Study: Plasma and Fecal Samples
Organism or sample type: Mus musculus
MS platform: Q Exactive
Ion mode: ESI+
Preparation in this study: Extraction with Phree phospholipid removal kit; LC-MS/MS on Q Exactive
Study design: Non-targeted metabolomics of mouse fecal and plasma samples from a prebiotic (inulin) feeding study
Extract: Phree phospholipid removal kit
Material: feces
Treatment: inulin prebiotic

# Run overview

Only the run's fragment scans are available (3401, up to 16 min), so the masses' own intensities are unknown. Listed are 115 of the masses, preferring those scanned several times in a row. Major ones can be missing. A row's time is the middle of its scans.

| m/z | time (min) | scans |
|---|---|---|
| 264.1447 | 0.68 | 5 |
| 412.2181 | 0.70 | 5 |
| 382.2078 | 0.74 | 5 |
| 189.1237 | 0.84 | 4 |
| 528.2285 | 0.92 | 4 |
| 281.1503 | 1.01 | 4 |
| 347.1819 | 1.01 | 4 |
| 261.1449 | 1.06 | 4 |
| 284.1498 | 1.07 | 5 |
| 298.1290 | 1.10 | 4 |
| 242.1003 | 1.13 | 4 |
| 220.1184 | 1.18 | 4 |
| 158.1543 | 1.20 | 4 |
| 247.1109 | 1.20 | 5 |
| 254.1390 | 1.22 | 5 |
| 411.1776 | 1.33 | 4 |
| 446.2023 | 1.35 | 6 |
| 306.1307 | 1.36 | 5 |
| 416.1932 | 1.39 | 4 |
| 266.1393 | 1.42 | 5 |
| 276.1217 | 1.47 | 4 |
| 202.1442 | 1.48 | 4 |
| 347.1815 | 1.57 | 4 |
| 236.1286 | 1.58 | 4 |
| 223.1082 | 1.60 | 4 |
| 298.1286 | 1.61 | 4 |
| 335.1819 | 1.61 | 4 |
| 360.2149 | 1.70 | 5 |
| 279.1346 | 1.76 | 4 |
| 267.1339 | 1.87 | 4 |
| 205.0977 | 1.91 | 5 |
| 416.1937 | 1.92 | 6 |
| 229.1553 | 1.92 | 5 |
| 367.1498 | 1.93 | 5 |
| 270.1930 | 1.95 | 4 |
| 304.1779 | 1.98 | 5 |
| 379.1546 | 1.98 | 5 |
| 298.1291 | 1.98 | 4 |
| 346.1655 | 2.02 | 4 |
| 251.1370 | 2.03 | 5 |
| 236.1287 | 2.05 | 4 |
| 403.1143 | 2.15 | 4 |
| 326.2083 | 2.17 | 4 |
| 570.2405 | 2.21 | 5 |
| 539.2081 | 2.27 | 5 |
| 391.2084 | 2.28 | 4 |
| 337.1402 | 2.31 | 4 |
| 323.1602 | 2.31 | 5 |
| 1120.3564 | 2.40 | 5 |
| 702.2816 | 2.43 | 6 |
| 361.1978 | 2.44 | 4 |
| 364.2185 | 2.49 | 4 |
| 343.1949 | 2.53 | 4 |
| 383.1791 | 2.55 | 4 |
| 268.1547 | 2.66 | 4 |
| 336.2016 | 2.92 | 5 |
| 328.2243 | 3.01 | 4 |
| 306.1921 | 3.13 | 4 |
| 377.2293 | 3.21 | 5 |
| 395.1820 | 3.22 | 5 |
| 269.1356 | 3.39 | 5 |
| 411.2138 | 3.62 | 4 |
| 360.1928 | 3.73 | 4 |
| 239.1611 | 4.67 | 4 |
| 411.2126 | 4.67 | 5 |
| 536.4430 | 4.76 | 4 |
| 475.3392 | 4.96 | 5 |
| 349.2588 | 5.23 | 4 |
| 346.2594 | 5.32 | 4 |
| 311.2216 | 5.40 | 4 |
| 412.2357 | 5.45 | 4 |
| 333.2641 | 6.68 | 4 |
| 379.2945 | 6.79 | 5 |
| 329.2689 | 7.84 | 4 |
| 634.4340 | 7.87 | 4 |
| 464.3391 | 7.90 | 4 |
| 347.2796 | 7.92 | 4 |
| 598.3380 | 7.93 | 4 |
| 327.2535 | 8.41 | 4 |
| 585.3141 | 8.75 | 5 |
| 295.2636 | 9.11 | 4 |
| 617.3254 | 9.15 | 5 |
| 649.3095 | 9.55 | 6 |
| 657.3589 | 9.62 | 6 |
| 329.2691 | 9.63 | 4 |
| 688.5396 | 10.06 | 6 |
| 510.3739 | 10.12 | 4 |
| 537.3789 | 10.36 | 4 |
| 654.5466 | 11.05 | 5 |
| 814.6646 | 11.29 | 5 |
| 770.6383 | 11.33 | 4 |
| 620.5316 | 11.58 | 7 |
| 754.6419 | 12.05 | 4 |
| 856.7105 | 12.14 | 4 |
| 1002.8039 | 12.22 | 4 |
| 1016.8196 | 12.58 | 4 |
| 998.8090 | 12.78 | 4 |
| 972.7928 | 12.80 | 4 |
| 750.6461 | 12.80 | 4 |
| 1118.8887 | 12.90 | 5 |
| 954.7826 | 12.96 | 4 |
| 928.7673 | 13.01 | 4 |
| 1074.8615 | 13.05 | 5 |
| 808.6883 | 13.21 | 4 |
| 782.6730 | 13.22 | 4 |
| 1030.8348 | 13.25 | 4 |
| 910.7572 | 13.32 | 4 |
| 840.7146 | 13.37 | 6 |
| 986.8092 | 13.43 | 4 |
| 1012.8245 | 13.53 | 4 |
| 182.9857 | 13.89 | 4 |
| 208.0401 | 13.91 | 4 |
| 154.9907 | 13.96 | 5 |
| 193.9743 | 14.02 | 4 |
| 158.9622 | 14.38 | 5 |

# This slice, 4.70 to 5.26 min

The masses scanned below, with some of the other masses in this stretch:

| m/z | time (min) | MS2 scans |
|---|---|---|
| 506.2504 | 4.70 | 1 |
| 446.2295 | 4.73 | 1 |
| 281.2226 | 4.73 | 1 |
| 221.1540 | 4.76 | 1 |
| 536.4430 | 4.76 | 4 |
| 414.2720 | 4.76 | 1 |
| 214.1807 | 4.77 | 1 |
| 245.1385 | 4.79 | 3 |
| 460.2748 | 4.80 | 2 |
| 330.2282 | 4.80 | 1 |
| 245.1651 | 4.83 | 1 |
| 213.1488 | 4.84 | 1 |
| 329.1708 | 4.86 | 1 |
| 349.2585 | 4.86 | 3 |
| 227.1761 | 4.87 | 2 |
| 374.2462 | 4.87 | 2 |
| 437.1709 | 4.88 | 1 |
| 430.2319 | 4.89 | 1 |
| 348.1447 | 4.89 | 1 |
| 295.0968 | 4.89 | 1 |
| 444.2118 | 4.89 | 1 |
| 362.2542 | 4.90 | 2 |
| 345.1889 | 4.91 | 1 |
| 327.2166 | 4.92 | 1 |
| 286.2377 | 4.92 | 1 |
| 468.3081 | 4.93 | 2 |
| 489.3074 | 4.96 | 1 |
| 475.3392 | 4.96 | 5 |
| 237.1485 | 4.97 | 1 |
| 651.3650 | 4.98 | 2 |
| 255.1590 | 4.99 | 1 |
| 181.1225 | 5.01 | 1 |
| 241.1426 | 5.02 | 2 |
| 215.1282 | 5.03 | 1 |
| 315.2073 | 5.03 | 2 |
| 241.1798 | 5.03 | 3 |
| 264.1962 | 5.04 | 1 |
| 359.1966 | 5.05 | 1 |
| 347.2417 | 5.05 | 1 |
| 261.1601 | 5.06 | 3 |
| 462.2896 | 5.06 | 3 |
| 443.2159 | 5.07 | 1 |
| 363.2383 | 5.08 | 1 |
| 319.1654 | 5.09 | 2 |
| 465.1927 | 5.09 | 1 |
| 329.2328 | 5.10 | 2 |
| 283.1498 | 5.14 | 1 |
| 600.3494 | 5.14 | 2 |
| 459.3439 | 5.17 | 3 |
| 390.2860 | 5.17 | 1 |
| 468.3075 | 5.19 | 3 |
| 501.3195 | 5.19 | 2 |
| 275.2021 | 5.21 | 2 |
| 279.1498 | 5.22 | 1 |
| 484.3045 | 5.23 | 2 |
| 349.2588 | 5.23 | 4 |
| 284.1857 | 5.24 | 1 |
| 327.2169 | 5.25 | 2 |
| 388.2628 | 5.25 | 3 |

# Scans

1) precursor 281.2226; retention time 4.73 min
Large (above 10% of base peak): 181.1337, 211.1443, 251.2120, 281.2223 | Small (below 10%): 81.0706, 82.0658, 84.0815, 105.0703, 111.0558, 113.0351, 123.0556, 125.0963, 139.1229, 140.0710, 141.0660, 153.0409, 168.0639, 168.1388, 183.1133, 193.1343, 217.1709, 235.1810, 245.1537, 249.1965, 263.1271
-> Ion formula C16H29N2O2+; adduct and structure open.

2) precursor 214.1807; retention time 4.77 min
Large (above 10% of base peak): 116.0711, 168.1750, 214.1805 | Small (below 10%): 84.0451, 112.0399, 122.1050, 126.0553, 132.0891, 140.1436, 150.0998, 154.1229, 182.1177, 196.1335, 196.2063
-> Likely formula C12H23NO2 ([M+H]+, ion C12H24NO2+). Class: Carboxylic acids and derivatives.
Structure candidates for C12H23NO2 [M+H]+, most likely first:
1-(3-methylbutylamino)cyclohexane-1-carboxylic acid, CC(C)CCNC1(C(=O)O)CCCCC1, p=0.09
1-heptan-2-ylpyrrolidine-2-carboxylic acid, CCCCCC(C)N1CCCC1C(=O)O, p=0.05
CCC=CCCCNC(C(=O)O)C(C)C, p=0.05
not listed, p=0.81

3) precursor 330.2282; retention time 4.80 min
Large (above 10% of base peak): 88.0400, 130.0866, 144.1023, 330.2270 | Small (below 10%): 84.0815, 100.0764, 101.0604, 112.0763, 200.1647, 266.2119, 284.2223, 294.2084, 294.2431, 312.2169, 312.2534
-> Likely formula C17H31NO5 ([M+H]+, ion C17H32NO5+).

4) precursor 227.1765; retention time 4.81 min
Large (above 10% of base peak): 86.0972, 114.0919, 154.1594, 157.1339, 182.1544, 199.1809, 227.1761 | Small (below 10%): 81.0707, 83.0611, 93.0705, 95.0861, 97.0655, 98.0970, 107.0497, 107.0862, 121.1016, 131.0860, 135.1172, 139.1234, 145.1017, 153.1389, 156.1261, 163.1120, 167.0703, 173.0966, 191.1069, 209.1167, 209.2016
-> Likely formula C12H22N2O2 ([M+H]+, ion C12H23N2O2+).
Structure candidates for C12H22N2O2 [M+H]+, most likely first:
Cyclo(L-leucyl-leucyl), CC(C)CC1NC(=O)C(CC(C)C)NC1=O, p=0.44
Cyclo-(Leu-Ile), CCC(C)C1N=C(O)C(CC(C)C)N=C1O, p=0.10
cyclo(L-isoleucyl-isoleucyl), CCC(C)C1NC(=O)C(C(C)CC)NC1=O, p=0.06
not listed, p=0.40

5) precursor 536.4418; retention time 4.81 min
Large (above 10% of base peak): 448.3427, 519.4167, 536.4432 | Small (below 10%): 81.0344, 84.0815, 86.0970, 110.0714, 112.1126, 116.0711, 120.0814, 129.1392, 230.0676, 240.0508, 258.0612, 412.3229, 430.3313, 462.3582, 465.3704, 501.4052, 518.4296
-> Likely formula C31H57N3O4 ([M+H]+, ion C31H58N3O4+).
Structure candidates for C31H57N3O4 [M+H]+, most likely first:
CC(CCC(=O)NCCCNCCCCN)C1CCC2C3C(O)C(O)C4CC(O)CCC4(C)C3CCC12C (in silico), p=0.14
CC(CCC(=O)NCCCCNCCCN)C1CCC2C3C(O)C(O)C4CC(O)CCC4(C)C3CCC12C (in silico), p=0.05
Spermidine-CA, CC(CCC(=O)NCCCNCCCCN)C1CCC2C3C(O)CC4CC(O)CCC4(C)C3CC(O)C12C (in silico), p=0.03
not listed, p=0.78

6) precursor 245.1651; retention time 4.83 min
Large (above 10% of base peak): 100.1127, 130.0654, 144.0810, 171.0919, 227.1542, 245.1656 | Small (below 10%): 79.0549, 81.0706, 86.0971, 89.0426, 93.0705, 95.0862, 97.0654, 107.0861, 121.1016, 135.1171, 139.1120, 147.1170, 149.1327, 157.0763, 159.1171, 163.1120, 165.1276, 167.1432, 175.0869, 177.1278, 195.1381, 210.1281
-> Likely formula C15H20N2O ([M+H]+, ion C15H21N2O+).
Structure candidates for C15H20N2O [M+H]+, most likely first:
1-(1H-indol-3-yl)-2-(3-methylbutylamino)ethanone, CC(C)CCNCC(=O)c1c[nH]c2ccccc12, p=0.24
1-(1H-indol-3-yl)-2-(pentylamino)ethanone, CCCCCNCC(=O)c1c[nH]c2ccccc12, p=0.09
CCC(C)CNCC(=O)c1c[nH]c2ccccc12 (in silico), p=0.03
not listed, p=0.64

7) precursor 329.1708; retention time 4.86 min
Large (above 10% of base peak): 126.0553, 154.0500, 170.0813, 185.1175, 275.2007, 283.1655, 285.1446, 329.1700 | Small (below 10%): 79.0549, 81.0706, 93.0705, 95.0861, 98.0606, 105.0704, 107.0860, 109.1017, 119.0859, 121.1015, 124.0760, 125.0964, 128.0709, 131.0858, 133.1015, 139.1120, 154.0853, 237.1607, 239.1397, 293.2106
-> Ion formula C15H25N2O6+; adduct and structure open.

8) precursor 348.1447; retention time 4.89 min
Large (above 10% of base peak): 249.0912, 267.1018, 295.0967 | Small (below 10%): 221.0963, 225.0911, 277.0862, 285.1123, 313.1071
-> Ion formula C18H22NO6+; adduct and structure open.

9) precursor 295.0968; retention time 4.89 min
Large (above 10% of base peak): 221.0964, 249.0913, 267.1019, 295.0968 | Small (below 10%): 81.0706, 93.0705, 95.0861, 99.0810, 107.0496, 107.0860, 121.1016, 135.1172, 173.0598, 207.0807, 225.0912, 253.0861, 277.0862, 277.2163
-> Ion formula C18H15O4+; adduct and structure open.

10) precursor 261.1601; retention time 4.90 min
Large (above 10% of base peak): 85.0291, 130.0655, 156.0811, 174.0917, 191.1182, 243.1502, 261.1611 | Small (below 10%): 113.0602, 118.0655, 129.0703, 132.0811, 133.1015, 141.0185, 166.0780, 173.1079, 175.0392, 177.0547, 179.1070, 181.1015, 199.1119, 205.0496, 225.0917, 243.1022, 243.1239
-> Ion formula C15H21N2O2+; adduct and structure open. Class: Indoles and derivatives.

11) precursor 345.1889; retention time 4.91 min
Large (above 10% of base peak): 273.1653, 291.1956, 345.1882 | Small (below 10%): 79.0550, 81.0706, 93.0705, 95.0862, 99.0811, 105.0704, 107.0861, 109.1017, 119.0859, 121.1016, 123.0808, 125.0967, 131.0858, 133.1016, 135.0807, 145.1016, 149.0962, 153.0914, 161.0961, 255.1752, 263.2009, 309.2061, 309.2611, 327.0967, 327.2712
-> Best ion formula, uncertain: C15H30NaO7+. Another ion of the same compound would help confirm this.

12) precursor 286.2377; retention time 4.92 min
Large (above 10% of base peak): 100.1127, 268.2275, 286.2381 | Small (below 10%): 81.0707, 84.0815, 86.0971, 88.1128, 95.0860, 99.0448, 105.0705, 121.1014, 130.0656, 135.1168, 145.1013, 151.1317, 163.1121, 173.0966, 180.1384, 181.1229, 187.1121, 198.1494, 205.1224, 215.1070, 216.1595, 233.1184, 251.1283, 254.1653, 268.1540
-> Best ion formula, uncertain: C16H32NO3+.

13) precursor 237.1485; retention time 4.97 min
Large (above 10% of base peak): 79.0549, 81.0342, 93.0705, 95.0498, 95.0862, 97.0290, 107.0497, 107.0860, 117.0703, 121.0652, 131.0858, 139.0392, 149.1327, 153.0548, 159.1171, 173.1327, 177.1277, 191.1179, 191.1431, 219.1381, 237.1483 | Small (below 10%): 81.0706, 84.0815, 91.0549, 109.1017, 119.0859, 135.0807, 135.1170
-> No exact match. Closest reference: 3a-hydroxy-3,5a,9-trimethyl-2H,3H,3aH,4H,5H,5aH,6H,7H,8H,9bH-naphtho[1,2-b]furan-2-one, CC1=C2C3OC(=O)C(C)C3(O)CCC2(C)CCC1 ([M+H]+ 251.1642), shifted by -14.0157 (-CH2). Ion C14H21O3+, neutral C14H20O3. The scaffold is a hypothesis.

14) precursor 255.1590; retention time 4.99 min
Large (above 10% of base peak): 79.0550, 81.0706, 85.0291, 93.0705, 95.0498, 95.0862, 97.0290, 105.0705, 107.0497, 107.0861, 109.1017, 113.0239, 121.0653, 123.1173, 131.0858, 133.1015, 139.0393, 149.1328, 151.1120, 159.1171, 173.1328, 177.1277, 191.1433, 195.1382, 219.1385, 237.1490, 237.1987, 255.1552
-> Ion formula C14H23O4+; adduct and structure open.

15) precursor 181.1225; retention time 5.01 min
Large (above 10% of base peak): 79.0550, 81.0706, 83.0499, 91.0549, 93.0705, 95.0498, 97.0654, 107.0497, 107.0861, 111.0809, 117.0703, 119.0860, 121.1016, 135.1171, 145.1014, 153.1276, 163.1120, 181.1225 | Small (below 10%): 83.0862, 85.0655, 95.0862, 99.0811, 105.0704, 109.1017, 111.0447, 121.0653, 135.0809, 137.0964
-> Ion formula C11H17O2+; adduct and structure open.

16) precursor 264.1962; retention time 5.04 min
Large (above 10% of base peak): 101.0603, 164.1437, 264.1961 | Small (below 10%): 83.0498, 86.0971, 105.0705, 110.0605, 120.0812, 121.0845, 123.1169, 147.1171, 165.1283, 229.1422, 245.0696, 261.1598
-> Ion formula C16H26NO2+; adduct and structure open.

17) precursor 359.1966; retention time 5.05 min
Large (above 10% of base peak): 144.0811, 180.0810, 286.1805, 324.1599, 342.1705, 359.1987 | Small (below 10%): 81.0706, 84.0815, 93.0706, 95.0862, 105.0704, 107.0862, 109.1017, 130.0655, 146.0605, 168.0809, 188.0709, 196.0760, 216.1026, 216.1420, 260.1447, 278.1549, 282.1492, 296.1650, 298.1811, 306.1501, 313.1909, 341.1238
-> Ion formula C20H27N2O4+; adduct and structure open.

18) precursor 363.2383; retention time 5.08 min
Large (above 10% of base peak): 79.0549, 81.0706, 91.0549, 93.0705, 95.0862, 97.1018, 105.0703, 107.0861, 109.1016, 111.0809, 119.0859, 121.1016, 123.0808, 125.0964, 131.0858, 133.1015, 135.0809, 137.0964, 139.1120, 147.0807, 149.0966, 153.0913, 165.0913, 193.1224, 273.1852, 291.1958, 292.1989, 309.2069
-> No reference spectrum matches. No confident formula. Losses from the precursor: 3 H2O to 309.2069. Small ions: 125.0964 C8H13O+, 121.1016 C9H13+, 107.0861 C8H11+, 93.0705 C7H9+, 81.0706 C6H9+.

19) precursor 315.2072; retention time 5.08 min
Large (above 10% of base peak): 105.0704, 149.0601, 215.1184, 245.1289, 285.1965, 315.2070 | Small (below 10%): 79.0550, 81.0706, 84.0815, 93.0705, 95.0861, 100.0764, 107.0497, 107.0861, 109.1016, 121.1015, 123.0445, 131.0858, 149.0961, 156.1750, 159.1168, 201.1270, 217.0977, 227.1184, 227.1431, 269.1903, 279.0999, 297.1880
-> Best ion formula, uncertain: C19H27N2O2+. The call may need more than this one scan.

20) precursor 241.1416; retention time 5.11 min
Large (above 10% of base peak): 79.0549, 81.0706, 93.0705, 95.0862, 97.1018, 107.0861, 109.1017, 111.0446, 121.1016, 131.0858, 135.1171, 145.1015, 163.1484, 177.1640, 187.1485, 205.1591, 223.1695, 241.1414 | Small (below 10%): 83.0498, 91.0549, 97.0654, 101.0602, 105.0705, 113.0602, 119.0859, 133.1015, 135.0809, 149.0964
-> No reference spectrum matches. No confident formula. Small ions: 101.0602 C5H9O2+, 97.1018 C7H13+.

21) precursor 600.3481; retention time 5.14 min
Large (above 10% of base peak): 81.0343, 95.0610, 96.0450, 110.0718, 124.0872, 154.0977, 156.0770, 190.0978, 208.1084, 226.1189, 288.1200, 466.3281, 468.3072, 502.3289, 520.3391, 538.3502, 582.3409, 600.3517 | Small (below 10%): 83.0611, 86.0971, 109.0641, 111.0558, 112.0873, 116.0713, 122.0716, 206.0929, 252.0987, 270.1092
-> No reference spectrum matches. Candidate ion formulas, none certain: C29H50N3O10+, score 0.18. Losses from the precursor: C5H8O4 to 468.3072. Small ions: 156.0770 C6H10N3O2+, 154.0977 C7H12N3O+, 96.0450 C5H6NO+, 95.0610 C5H7N2+, 81.0343 C5H5O+.

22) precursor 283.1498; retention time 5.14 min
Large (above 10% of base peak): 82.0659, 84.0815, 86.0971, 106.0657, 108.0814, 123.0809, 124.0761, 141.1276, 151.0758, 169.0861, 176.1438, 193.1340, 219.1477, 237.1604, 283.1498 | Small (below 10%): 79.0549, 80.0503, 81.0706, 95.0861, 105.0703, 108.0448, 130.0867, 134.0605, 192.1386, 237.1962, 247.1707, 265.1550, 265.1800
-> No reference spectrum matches. No confident formula. Small ions: 124.0761 C7H10NO+, 108.0814 C7H10N+, 106.0657 C7H8N+, 84.0815 C5H10N+, 82.0659 C5H8N+.

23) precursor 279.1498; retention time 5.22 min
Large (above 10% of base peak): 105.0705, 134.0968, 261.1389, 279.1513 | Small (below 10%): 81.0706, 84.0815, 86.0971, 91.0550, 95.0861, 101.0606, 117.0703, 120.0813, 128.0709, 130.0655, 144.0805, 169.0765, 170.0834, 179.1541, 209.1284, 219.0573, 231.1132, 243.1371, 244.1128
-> [M+H]+ of C18H18N2O, probably 1-(1H-indol-3-yl)-2-(2-phenylethylamino)ethanone, O=C(CNCCc1ccccc1)c1c[nH]c2ccccc12.
Structure candidates for C18H18N2O [M+H]+, most likely first:
1-(1H-indol-3-yl)-2-(2-phenylethylamino)ethanone, O=C(CNCCc1ccccc1)c1c[nH]c2ccccc12, p=0.73
not listed, p=0.27

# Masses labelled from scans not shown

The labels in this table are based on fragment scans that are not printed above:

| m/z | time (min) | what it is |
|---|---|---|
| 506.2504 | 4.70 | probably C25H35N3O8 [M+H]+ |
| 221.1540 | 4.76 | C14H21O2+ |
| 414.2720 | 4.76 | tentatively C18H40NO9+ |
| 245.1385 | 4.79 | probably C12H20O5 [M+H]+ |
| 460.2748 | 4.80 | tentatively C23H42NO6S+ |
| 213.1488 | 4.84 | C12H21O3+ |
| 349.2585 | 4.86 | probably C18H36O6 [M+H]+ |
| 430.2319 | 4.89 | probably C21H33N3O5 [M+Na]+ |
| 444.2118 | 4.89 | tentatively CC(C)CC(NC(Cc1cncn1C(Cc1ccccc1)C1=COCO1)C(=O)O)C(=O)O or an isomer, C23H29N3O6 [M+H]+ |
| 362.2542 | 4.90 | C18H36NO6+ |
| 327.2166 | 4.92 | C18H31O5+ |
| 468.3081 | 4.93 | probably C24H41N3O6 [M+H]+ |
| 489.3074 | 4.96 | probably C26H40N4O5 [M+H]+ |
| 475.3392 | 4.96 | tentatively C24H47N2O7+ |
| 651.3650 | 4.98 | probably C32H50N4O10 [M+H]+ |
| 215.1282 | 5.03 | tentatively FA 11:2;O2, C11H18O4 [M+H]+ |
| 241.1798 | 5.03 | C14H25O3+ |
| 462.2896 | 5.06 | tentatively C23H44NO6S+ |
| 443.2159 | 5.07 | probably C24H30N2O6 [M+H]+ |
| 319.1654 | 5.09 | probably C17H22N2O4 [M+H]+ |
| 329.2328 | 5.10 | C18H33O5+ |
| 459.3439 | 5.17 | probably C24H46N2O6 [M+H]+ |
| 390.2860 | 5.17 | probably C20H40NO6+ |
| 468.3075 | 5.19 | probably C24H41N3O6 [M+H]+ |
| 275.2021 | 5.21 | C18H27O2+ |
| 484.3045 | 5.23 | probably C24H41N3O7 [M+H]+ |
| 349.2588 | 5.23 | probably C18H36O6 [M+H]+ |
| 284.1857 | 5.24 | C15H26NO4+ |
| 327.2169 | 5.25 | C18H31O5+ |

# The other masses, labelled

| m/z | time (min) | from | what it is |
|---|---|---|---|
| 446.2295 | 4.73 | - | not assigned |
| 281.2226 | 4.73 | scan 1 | C16H29N2O2+ |
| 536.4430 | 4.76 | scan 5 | probably C31H57N3O4 [M+H]+ |
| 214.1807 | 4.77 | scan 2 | probably C12H23NO2 [M+H]+ |
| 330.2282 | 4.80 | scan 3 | probably C17H31NO5 [M+H]+ |
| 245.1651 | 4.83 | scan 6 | probably C15H20N2O [M+H]+ |
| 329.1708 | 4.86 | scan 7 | C15H25N2O6+ |
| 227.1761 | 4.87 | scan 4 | probably C12H22N2O2 [M+H]+ |
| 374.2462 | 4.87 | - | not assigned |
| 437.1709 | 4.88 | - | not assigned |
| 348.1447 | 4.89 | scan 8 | C18H22NO6+ |
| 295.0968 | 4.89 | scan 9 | C18H15O4+ |
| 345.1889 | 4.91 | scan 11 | tentatively C15H30NaO7+ |
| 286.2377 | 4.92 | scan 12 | tentatively C16H32NO3+ |
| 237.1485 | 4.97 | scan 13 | probably C14H20O3 [M+H]+ |
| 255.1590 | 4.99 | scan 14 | C14H23O4+ |
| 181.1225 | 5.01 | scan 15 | C11H17O2+ |
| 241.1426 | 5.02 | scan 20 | not assigned |
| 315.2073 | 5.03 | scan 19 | tentatively C19H27N2O2+ |
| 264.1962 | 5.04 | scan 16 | C16H26NO2+ |
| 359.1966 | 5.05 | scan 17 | C20H27N2O4+ |
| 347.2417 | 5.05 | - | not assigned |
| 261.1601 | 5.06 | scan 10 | C15H21N2O2+ |
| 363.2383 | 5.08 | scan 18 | not assigned |
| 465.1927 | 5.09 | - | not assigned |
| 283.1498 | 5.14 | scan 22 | not assigned |
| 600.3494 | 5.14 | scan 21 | not assigned |
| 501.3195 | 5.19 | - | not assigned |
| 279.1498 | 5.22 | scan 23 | likely 1-(1H-indol-3-yl)-2-(2-phenylethylamino)ethanone, C18H18N2O [M+H]+ |
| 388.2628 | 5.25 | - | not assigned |